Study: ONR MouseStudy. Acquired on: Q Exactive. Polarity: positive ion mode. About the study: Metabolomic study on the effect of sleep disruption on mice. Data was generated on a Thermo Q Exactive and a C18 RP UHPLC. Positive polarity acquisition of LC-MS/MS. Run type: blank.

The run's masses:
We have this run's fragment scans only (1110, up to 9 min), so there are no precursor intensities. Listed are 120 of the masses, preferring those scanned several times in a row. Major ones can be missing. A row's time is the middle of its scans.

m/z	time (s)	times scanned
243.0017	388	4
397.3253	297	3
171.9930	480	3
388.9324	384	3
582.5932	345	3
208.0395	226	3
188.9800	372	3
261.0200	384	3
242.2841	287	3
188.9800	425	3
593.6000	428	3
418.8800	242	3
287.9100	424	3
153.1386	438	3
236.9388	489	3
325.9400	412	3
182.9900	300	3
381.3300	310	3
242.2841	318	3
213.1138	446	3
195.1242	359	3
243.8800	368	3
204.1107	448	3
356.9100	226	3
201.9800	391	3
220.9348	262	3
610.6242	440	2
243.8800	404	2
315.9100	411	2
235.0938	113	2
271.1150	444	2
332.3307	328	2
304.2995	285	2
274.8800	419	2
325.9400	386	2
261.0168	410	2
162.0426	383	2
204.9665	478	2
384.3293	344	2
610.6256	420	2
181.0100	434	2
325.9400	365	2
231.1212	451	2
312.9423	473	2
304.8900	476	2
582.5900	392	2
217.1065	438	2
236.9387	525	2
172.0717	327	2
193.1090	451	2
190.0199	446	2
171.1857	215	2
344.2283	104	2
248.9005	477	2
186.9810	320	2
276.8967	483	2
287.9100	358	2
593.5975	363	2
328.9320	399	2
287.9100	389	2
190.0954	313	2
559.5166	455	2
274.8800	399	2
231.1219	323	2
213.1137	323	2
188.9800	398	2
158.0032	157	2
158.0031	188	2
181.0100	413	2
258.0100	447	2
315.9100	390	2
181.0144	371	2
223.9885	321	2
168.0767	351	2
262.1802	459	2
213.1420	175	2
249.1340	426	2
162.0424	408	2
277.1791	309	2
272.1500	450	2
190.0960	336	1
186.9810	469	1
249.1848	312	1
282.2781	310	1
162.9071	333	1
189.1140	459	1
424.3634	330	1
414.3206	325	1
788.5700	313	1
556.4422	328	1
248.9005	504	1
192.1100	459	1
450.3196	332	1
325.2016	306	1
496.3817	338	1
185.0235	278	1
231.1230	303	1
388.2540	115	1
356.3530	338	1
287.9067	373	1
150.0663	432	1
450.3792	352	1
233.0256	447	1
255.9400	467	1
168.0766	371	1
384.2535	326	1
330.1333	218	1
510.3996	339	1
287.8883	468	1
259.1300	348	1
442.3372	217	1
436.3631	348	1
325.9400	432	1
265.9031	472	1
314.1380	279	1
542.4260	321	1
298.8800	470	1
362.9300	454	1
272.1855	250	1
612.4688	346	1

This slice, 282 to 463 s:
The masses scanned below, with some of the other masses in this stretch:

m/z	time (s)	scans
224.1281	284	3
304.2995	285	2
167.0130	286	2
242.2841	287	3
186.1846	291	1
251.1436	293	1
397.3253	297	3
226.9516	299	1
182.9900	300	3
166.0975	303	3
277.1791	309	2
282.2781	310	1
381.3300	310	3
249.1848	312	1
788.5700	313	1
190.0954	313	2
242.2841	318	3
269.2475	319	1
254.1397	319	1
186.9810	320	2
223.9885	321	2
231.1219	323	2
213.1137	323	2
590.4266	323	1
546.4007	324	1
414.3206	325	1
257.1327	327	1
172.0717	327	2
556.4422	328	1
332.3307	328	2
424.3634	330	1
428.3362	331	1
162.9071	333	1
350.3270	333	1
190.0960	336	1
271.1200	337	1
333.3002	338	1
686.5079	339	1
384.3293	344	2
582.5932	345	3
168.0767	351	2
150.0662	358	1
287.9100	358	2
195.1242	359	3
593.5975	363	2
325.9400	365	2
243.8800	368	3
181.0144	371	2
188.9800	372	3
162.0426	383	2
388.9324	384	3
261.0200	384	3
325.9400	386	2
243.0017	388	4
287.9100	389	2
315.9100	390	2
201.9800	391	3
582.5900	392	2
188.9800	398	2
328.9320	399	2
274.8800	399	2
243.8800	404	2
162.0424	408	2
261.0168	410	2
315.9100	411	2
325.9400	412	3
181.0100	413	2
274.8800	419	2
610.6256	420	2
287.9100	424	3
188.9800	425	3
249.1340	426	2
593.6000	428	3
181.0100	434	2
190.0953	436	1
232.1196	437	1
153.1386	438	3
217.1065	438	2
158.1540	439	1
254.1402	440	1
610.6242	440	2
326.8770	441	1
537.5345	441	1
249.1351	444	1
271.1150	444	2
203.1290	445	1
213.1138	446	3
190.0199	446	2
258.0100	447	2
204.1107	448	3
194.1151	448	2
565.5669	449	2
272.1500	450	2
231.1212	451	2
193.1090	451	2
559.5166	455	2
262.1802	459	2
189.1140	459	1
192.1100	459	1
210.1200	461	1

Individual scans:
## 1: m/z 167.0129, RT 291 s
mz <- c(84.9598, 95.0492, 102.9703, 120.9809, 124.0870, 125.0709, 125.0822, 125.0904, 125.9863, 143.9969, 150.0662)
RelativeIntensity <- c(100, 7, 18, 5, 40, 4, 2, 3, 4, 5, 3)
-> Reads as calcium adduct ion (CaC5H7N2O2+). Estimated probability 0.89.

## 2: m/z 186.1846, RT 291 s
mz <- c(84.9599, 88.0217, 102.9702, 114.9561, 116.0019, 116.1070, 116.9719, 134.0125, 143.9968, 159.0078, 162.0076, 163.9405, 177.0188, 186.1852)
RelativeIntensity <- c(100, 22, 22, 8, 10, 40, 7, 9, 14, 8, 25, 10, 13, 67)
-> Likely formula C11H23NO ([M+H]+, ion C11H24NO+). Much of the strong signal is not assigned to this ion.

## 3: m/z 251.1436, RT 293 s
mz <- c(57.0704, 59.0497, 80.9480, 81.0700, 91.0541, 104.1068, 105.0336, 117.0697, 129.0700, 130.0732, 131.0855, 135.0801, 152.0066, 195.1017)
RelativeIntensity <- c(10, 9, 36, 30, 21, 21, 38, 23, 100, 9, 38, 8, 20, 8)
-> Likely formula C18H18O ([M+H]+, ion C18H19O+). This scan alone may not settle the call. Estimated probability 0.83.
Fragment ions: 57.0704: C4H9+ | 59.0497: C3H7O+ | 81.0700: C6H9+ | 91.0541: C7H7+ | 105.0336: C7H5O+ | 117.0697: C9H9+ | 129.0700: C10H9+ | 131.0855: C10H11+ | 135.0801: C9H11O+

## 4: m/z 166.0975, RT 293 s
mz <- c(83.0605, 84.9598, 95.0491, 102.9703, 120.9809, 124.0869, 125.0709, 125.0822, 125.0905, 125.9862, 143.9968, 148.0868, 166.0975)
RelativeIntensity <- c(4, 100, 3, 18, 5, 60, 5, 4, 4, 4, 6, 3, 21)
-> Composition C8H12N3O+; not identified further. This scan alone may not settle the call. Much of the strong signal is not assigned to this ion.

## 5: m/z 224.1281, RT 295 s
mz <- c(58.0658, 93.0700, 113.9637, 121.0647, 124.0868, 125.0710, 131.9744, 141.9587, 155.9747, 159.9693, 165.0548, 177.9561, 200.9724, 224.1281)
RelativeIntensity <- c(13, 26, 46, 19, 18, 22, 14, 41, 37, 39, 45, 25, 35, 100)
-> Composition C12H18NO3+; not identified further. This scan alone may not settle the call. Much of the strong signal is not assigned to this ion.

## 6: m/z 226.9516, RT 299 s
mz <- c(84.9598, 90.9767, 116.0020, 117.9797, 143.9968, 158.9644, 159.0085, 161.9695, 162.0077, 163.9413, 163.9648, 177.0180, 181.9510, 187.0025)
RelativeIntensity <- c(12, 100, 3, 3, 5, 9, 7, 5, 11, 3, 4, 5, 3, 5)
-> Likely salt cluster ion. Estimated probability 0.80.

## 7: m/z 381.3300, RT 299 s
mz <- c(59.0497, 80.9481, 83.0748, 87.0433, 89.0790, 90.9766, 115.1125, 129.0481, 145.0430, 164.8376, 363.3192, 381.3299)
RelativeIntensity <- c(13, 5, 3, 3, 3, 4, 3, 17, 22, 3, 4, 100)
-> Losses from the precursor: H2O to 363.3192. Small ions: 115.1125 C7H15O+, 87.0433 C4H7O2+, 59.0497 C3H7O+.

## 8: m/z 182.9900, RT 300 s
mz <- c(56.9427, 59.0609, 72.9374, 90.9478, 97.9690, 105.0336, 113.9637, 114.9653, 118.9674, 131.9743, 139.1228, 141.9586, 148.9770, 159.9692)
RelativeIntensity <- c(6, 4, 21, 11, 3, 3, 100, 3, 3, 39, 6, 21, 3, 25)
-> Likely inorganic or metal-containing ion. Estimated probability 0.80.

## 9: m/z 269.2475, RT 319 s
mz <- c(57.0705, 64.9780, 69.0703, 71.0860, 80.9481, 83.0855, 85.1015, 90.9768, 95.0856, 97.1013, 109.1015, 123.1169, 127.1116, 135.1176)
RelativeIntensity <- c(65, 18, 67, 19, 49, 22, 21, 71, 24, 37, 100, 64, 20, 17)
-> Composition C17H33O2+; not identified further. Estimated probability 0.99.
Fragment ions: 57.0705: C4H9+ | 69.0703: C5H9+ | 71.0860: C5H11+ | 83.0855: C6H11+ | 85.1015: C6H13+ | 95.0856: C7H11+ | 97.1013: C7H13+ | 109.1015: C8H13+ | 123.1169: C9H15+ | 127.1116: C8H15O+ | 135.1176: C10H15+

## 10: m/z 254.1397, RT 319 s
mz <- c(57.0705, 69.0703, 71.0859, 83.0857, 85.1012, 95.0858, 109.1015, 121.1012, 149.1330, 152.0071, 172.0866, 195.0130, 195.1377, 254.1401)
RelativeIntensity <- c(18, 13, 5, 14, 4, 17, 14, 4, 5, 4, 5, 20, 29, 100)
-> Small ions: 149.1330 C11H17+, 121.1012 C9H13+, 109.1015 C8H13+, 95.0858 C7H11+, 85.1012 C6H13+, 83.0857 C6H11+, 71.0859 C5H11+, 69.0703 C5H9+, 57.0705 C4H9+.

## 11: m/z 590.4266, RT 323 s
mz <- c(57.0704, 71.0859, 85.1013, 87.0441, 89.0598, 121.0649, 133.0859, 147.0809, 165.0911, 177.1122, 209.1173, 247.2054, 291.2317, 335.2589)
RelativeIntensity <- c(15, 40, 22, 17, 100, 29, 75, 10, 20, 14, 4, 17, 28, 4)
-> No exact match. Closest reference: Nonoxynol-9, CCCCCCCCCc1ccc(OCCOCCOCCOCCOCCOCCOCCOCCOCCO)cc1 ([M+NH4]+ 634.4525), shifted by -44.0262 (-C2H4O). 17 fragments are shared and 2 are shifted. Likely C31H56O9, observed as [M+NH4]+.
Fragment ions: 57.0704: C4H9+ | 71.0859: C5H11+ | 85.1013: C6H13+ | 87.0441: C4H7O2+ | 121.0649: C8H9O+ | 147.0809: C10H11O+ | 165.0911: C10H13O2+ | 209.1173: C12H17O3+ | 247.2054: C17H27O+ | 291.2317: C19H31O2+

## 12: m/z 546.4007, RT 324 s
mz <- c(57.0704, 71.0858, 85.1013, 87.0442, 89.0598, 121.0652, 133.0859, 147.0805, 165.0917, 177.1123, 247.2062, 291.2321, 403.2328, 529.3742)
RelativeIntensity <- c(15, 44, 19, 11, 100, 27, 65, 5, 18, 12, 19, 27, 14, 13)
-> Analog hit: Nonoxynol-9 | CCCCCCCCCc1ccc(OCCOCCOCCOCCOCCOCCOCCOCCOCCO)cc1 | [M+NH4]+ | delta -88.0524 | -C4H8O2. (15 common, 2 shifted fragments) Ion C29H56NO8+, neutral C29H52O8. The scaffold is a hypothesis.
Fragment ions: 57.0704: C4H9+ | 71.0858: C5H11+ | 85.1013: C6H13+ | 87.0442: C4H7O2+ | 121.0652: C8H9O+ | 147.0805: C10H11O+ | 165.0917: C10H13O2+ | 247.2062: C17H27O+ | 291.2321: C19H31O2+ | 403.2328: C20H35O8+ | 529.3742: C29H53O8+ loss of NH3

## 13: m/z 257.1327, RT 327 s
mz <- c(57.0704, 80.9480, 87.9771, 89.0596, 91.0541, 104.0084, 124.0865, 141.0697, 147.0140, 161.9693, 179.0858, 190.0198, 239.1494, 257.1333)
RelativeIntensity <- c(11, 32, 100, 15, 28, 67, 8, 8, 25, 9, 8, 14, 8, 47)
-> Ion formula probably C20H17+. Much of the strong signal is not assigned to this ion.

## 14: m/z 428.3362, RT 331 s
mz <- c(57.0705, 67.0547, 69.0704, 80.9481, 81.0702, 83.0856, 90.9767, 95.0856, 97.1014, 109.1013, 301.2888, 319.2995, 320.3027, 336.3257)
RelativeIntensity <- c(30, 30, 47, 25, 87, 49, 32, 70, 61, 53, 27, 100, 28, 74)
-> Composition C24H46NO5+; not identified further. Estimated probability 0.93.
Fragment ions: 57.0705: C4H9+ | 67.0547: C5H7+ | 69.0704: C5H9+ | 81.0702: C6H9+ | 83.0856: C6H11+ | 95.0856: C7H11+ | 97.1014: C7H13+ | 109.1013: C8H13+ | 301.2888: C22H37+ | 319.2995: C22H39O+ | 336.3257: C22H42NO+ loss of C2H4O4

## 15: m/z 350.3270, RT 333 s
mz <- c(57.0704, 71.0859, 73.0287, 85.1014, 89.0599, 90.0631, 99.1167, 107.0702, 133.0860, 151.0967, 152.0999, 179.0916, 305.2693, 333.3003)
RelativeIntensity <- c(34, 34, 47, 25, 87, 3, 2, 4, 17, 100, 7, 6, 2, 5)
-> Tentatively 2-[2-(2-tridecoxyethoxy)ethoxy]ethanol, CCCCCCCCCCCCCOCCOCCOCCO or a related isomer (C19H40O4, [M+NH4]+). Estimated probability 0.64.
Fragment ions: 57.0704: C4H9+ | 71.0859: C5H11+ | 73.0287: C3H5O2+ | 85.1014: C6H13+ | 107.0702: C4H11O3+ | 151.0967: C6H15O4+ | 333.3003: C19H41O4+ loss of NH3

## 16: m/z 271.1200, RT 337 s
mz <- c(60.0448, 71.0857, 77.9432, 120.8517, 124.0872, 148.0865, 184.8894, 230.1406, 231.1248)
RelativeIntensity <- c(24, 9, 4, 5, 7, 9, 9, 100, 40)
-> Small ions: 148.0865 C8H10N3+, 71.0857 C5H11+, 60.0448 C2H6NO+.

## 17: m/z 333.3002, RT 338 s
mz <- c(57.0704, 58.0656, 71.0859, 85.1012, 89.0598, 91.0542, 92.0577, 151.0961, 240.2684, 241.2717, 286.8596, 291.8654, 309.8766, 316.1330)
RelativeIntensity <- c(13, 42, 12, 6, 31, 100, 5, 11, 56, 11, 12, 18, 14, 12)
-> Comes out with scan 15, and the two masses fit one molecule, C19H40O4, as [M+NH4]+ there and [M+H]+ here. That would make the ion C19H41O4+.
Fragment ions: 57.0704: C4H9+ | 71.0859: C5H11+ | 85.1012: C6H13+ | 91.0542: C7H7+ | 151.0961: C6H15O4+
Ranked candidates for C19H40O4 [M+H]+: 0.50 2-[2-(2-tridecoxyethoxy)ethoxy]ethanol, CCCCCCCCCCCCCOCCOCCOCCO | 0.05 2-[2-[2-(11-methyldodecoxy)ethoxy]ethoxy]ethanol, CC(C)CCCCCCCCCCOCCOCCOCCO | 0.45 not listed

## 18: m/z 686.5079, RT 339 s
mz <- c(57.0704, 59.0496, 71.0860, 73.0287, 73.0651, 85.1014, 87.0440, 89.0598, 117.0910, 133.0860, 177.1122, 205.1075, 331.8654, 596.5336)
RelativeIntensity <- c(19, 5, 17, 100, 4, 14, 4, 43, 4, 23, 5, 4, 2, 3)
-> Likely formula C34H68O12 ([M+NH4]+, ion C34H72NO12+). Estimated probability 0.99. Likely class: Carboxylic acids and derivatives.
Fragment ions: 57.0704: C4H9+ | 59.0496: C3H7O+ | 71.0860: C5H11+ | 73.0287: C3H5O2+ | 85.1014: C6H13+ | 89.0598: C4H9O2+ | 117.0910: C6H13O2+ | 133.0860: C6H13O3+ | 177.1122: C8H17O4+ | 205.1075: C9H17O5+
Ranked candidates for C34H68O12 [M+NH4]+: 0.17 CCCCCCCCCCCCCOCCOCCOCCOCCOCCOCCOCCOCCOCCOCCC(=O)O | 0.12 CCCCCCCCCCCCCOCCOCCOCCOCCOCCOCCOCCOCCOCCOCCOC=O (in silico) | 0.71 not listed

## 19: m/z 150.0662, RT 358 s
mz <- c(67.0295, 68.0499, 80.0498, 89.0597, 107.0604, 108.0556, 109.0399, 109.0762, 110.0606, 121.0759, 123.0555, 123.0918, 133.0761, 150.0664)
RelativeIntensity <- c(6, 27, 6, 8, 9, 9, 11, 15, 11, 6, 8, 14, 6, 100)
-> Composition C7H8N3O+; not identified further. Estimated probability 0.96.
Fragment ions: 67.0295: C3H3N2+ loss of C4H5NO | 68.0499: C4H6N+ loss of C3H2N2O | 80.0498: C5H6N+ loss of C2H2N2O | 107.0604: C6H7N2+ loss of HNCO | 108.0556: C5H6N3+ loss of C2H2O | 109.0399: C5H5N2O+ loss of C2H3N | 110.0606: C6H8NO+ loss of CN2 | 123.0555: C6H7N2O+ loss of HCN | 150.0664: C7H8N3O+ (precursor)

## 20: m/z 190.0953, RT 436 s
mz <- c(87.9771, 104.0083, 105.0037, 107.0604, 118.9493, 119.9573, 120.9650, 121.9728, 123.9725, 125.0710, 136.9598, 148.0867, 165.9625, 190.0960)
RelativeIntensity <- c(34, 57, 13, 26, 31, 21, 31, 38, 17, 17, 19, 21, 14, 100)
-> Small ions: 107.0604 C6H7N2+.

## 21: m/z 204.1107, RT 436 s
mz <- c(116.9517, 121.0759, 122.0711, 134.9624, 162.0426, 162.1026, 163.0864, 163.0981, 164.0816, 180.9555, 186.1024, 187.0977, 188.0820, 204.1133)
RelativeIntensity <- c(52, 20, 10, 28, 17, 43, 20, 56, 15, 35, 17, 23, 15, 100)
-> Small ions: 121.0759 C7H9N2+.

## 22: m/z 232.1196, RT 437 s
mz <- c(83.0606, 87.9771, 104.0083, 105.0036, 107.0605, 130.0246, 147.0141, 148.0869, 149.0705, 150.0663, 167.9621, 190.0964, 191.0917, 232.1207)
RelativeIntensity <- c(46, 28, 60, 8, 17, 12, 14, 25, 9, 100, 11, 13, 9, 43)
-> Likely formula C11H13N5O ([M+H]+, ion C11H14N5O+). This scan alone may not settle the call. Estimated probability 0.78.
Fragment ions: 83.0606: C4H7N2+ | 107.0605: C6H7N2+ | 148.0869: C8H10N3+ loss of C3H4N2O | 149.0705: C8H9N2O+ loss of C3H5N3 | 150.0663: C7H8N3O+ loss of C4H6N2 | 190.0964: C10H12N3O+ loss of CH2N2 | 191.0917: C9H11N4O+ loss of C2H3N | 232.1207: C11H14N5O+ (precursor)

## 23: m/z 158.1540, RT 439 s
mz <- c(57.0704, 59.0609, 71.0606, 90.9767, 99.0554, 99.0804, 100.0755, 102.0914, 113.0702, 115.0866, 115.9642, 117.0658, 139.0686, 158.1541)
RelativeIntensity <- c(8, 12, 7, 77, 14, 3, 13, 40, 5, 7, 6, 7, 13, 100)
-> Likely formula C9H19NO ([M+H]+, ion C9H20NO+).

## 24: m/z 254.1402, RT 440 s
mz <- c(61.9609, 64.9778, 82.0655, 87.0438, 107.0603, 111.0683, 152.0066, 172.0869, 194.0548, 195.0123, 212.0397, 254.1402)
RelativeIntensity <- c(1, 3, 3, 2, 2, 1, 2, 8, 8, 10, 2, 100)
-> Small ions: 107.0603 C6H7N2+, 87.0438 C4H7O2+, 82.0655 C5H8N+.

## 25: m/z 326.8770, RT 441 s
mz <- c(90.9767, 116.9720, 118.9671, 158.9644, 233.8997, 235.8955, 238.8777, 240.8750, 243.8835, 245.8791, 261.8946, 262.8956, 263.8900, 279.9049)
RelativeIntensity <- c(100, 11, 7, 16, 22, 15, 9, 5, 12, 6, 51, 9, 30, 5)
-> Likely inorganic or metal-containing ion. Estimated probability 0.80.

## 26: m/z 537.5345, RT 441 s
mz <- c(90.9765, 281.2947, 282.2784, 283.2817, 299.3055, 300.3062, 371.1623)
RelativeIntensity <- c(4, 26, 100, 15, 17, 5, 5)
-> Tentatively N-[2-(hexadecanoylamino)ethyl]hexadecanamide, CCCCCCCCCCCCCCCC(=O)NCCNC(=O)CCCCCCCCCCCCCCC or a related isomer (C34H68N2O2, [M+H]+). Estimated probability 0.68.
Fragment ions: 281.2947: C18H37N2+ | 282.2784: C18H36NO+ | 299.3055: C18H39N2O+

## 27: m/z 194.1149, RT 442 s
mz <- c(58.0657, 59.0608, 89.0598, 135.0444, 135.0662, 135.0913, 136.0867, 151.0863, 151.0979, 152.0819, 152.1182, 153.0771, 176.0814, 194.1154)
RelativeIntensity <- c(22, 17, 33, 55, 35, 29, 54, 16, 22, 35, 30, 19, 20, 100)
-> Small ions: 135.0913 C8H11N2+, 89.0598 C4H9O2+, 59.0608 C2H7N2+, 58.0657 C3H8N+. Often a marker: 89.0598 (polyethylene glycol unit); isomers are possible.

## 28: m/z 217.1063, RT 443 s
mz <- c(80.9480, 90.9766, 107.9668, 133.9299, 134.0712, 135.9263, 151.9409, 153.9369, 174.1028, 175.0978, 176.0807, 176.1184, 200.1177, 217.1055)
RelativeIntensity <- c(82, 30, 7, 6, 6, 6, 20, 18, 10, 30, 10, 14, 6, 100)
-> Ion formula probably C9H14N4NaO+. This ion alone may not settle the call.

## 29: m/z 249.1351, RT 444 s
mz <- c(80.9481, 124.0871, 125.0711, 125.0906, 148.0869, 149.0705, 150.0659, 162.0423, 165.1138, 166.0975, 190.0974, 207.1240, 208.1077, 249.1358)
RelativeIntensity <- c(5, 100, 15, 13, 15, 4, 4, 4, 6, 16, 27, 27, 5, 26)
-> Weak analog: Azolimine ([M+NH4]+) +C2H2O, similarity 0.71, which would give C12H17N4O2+. Formula candidates: C12H17N4O2+, score 0.42. Losses from the precursor: C2H2O to 207.1240.

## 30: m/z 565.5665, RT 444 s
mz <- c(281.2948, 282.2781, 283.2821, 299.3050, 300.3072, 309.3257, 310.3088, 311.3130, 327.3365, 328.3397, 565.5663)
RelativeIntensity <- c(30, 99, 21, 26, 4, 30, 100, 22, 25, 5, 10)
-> Likely N-[2-(hexadecanoylamino)ethyl]octadecanamide, CCCCCCCCCCCCCCCCCC(=O)NCCNC(=O)CCCCCCCCCCCCCCC or a close isomer (C36H72N2O2, [M+H]+). Estimated probability 0.73.
Fragment ions: 281.2948: C18H37N2+ | 282.2781: C18H36NO+ | 299.3050: C18H39N2O+ | 309.3257: C20H41N2+ | 310.3088: C20H40NO+ | 327.3365: C20H43N2O+ | 565.5663: C36H73N2O2+ (precursor)

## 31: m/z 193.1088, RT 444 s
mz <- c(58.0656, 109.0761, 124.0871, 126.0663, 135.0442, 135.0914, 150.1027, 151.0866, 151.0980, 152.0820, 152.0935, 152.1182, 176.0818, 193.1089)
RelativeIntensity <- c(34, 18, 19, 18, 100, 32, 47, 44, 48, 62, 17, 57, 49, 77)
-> Ion formula probably C9H13N4O+. This ion alone may not settle the call. Estimated probability 0.78.
Fragment ions: 58.0656: C3H8N+ | 109.0761: C6H9N2+ loss of C3H4N2O | 124.0871: C6H10N3+ loss of C3H3NO | 126.0663: C5H8N3O+ loss of C4H5N | 135.0914: C8H11N2+ loss of CH2N2O | 150.1027: C8H12N3+ loss of HNCO | 151.0866: C8H11N2O+ loss of CH2N2 | 151.0980: C7H11N4+ loss of C2H2O | 152.0820: C7H10N3O+ loss of C2H3N | 152.0935: C8H12N2O+• | 176.0818: C9H10N3O+ loss of NH3 | 193.1089: C9H13N4O+ (precursor)

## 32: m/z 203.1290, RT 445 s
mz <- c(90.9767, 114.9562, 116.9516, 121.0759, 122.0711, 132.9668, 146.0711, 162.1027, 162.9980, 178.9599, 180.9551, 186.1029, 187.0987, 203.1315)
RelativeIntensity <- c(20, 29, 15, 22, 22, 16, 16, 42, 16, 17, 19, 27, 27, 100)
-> Losses from the precursor: NH3 to 186.1029. Small ions: 121.0759 C7H9N2+.

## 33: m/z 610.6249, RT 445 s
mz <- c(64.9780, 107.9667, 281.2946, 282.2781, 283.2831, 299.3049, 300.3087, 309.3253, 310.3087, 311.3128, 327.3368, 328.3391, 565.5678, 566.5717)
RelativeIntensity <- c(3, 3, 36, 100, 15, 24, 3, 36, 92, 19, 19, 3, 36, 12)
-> Ion formula probably C38H80N3O2+. This ion alone may not settle the call. Estimated probability 0.89.
Fragment ions: 281.2946: C18H37N2+ | 282.2781: C18H36NO+ | 299.3049: C18H39N2O+ | 309.3253: C20H41N2+ | 310.3087: C20H40NO+ | 327.3368: C20H43N2O+ | 565.5678: C36H73N2O2+ loss of C2H7N

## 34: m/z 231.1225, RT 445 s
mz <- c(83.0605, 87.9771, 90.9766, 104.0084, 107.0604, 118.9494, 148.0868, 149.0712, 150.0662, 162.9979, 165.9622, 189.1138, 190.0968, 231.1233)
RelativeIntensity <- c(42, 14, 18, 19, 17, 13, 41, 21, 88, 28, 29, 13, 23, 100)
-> Ion formula probably C12H15N4O+. This spectrum alone may not be enough to confirm it. Estimated probability 0.77.
Fragment ions: 83.0605: C4H7N2+ | 107.0604: C6H7N2+ | 148.0868: C8H10N3+ loss of C4H5NO | 149.0712: C8H9N2O+ loss of C4H6N2 | 150.0662: C7H8N3O+ loss of C5H7N | 189.1138: C10H13N4+ loss of C2H2O | 190.0968: C10H12N3O+ loss of C2H3N | 231.1233: C12H15N4O+ (precursor)

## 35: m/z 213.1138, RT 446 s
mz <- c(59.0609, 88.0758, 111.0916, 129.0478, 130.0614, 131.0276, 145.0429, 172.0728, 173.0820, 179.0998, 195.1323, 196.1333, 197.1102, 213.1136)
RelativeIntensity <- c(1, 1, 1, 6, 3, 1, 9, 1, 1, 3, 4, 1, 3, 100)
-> Small ions: 111.0916 C6H11N2+, 59.0609 C2H7N2+.

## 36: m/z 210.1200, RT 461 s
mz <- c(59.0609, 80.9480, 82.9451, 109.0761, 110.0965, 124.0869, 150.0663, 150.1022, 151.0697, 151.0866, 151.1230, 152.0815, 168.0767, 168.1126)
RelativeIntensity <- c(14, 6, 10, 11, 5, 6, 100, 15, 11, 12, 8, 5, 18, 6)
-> Small ions: 168.1126 C8H14N3O+, 151.1230 C9H15N2+, 110.0965 C7H12N+, 59.0609 C2H7N2+.

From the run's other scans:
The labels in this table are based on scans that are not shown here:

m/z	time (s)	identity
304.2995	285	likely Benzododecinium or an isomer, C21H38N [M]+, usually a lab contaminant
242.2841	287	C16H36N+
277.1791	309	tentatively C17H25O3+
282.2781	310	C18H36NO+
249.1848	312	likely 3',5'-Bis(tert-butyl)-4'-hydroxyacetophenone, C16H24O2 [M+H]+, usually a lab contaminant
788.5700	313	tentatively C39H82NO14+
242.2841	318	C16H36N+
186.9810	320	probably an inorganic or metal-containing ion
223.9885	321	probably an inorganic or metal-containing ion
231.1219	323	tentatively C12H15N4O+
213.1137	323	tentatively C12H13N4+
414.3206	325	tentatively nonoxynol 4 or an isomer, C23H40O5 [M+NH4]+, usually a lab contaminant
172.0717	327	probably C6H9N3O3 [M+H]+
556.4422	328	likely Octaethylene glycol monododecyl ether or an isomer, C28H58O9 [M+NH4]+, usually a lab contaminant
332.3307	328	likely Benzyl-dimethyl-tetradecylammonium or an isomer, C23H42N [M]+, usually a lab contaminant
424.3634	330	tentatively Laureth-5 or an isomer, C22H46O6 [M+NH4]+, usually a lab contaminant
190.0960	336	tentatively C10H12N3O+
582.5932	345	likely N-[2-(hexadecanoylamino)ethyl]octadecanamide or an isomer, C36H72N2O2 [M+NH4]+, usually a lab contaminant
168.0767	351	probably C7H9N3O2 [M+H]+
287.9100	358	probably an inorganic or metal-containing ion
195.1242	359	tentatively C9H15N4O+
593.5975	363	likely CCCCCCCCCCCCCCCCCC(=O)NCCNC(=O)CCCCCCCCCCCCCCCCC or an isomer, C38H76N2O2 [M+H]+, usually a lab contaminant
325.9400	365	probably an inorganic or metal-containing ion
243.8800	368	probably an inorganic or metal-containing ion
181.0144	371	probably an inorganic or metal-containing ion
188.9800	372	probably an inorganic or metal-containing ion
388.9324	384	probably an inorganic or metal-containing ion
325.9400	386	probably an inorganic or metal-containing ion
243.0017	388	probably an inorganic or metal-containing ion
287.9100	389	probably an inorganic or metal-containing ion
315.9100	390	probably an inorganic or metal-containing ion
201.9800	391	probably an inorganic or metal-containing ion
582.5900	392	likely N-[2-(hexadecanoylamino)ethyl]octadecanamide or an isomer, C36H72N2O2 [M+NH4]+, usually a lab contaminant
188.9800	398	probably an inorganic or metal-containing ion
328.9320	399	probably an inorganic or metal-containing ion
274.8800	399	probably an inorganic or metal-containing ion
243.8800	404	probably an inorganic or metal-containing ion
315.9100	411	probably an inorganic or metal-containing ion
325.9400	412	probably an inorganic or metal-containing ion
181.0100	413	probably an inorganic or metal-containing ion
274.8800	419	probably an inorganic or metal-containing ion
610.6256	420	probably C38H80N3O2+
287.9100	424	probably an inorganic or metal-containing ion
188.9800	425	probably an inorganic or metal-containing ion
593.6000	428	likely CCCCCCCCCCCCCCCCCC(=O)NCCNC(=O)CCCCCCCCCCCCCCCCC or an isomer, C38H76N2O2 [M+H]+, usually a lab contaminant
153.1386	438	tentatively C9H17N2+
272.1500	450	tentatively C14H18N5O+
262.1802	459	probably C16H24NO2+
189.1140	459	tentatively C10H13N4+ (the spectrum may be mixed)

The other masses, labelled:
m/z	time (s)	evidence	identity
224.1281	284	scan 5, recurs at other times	probably C12H18NO3+ (the spectrum may be mixed) (perhaps background, or a peak's tail)
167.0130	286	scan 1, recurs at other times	probably a calcium adduct ion (perhaps background, or a peak's tail)
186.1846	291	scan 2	probably C11H23NO [M+H]+ (the spectrum may be mixed)
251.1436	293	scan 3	probably C18H18O [M+H]+
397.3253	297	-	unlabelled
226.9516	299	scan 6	probably a salt cluster ion
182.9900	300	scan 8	probably an inorganic or metal-containing ion
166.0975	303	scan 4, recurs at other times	probably C8H12N3O+ (the spectrum may be mixed) (perhaps background, or a peak's tail)
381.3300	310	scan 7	unlabelled
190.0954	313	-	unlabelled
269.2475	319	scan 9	C17H33O2+
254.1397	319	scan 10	unlabelled
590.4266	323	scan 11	probably C31H56O9 [M+NH4]+, in a PEG-type series, so probably a contaminant
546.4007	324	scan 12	probably C29H52O8 [M+NH4]+, in a PEG-type series, so probably a contaminant
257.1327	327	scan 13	tentatively C20H17+ (the spectrum may be mixed)
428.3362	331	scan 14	C24H46NO5+
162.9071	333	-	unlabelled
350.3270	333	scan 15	tentatively 2-[2-(2-tridecoxyethoxy)ethoxy]ethanol or an isomer, C19H40O4 [M+NH4]+, usually a lab contaminant
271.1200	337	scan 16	unlabelled
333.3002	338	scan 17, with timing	probably [M+H]+ of the molecule that gives 350.3270 (tentatively 2-[2-(2-tridecoxyethoxy)ethoxy]ethanol or an isomer), usually a lab contaminant
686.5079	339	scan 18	probably C34H68O12 [M+NH4]+, in a PEG-type series, so probably a contaminant
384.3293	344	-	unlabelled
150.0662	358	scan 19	C7H8N3O+
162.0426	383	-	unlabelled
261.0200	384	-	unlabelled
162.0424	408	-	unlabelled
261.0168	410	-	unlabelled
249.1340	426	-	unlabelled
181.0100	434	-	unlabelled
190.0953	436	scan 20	unlabelled
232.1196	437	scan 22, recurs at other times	probably C11H13N5O [M+H]+ (perhaps background, or a peak's tail)
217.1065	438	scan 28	tentatively C9H14N4NaO+
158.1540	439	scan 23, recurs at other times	probably C9H19NO [M+H]+ (perhaps background, or a peak's tail)
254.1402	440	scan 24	unlabelled
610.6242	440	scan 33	tentatively C38H80N3O2+
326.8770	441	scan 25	probably an inorganic or metal-containing ion
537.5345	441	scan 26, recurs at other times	tentatively N-[2-(hexadecanoylamino)ethyl]hexadecanamide or an isomer, C34H68N2O2 [M+H]+, usually a lab contaminant (perhaps background, or a peak's tail)
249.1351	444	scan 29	unlabelled
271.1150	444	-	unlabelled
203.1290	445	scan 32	unlabelled
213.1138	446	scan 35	unlabelled
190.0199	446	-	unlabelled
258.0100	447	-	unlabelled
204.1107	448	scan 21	unlabelled
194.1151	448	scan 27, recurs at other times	unlabelled (perhaps background, or a peak's tail)
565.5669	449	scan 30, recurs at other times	likely N-[2-(hexadecanoylamino)ethyl]octadecanamide or an isomer, C36H72N2O2 [M+H]+, usually a lab contaminant (perhaps background, or a peak's tail)
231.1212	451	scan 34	tentatively C12H15N4O+
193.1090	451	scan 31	tentatively C9H13N4O+
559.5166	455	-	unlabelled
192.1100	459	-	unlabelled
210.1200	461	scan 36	unlabelled

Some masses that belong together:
- At 333 s, 2 masses probably come from one molecule, tentatively 2-[2-(2-tridecoxyethoxy)ethoxy]ethanol or an isomer (C19H40O4), usually a lab contaminant: 350.3270 [M+NH4]+ and 333.3002 [M+H]+.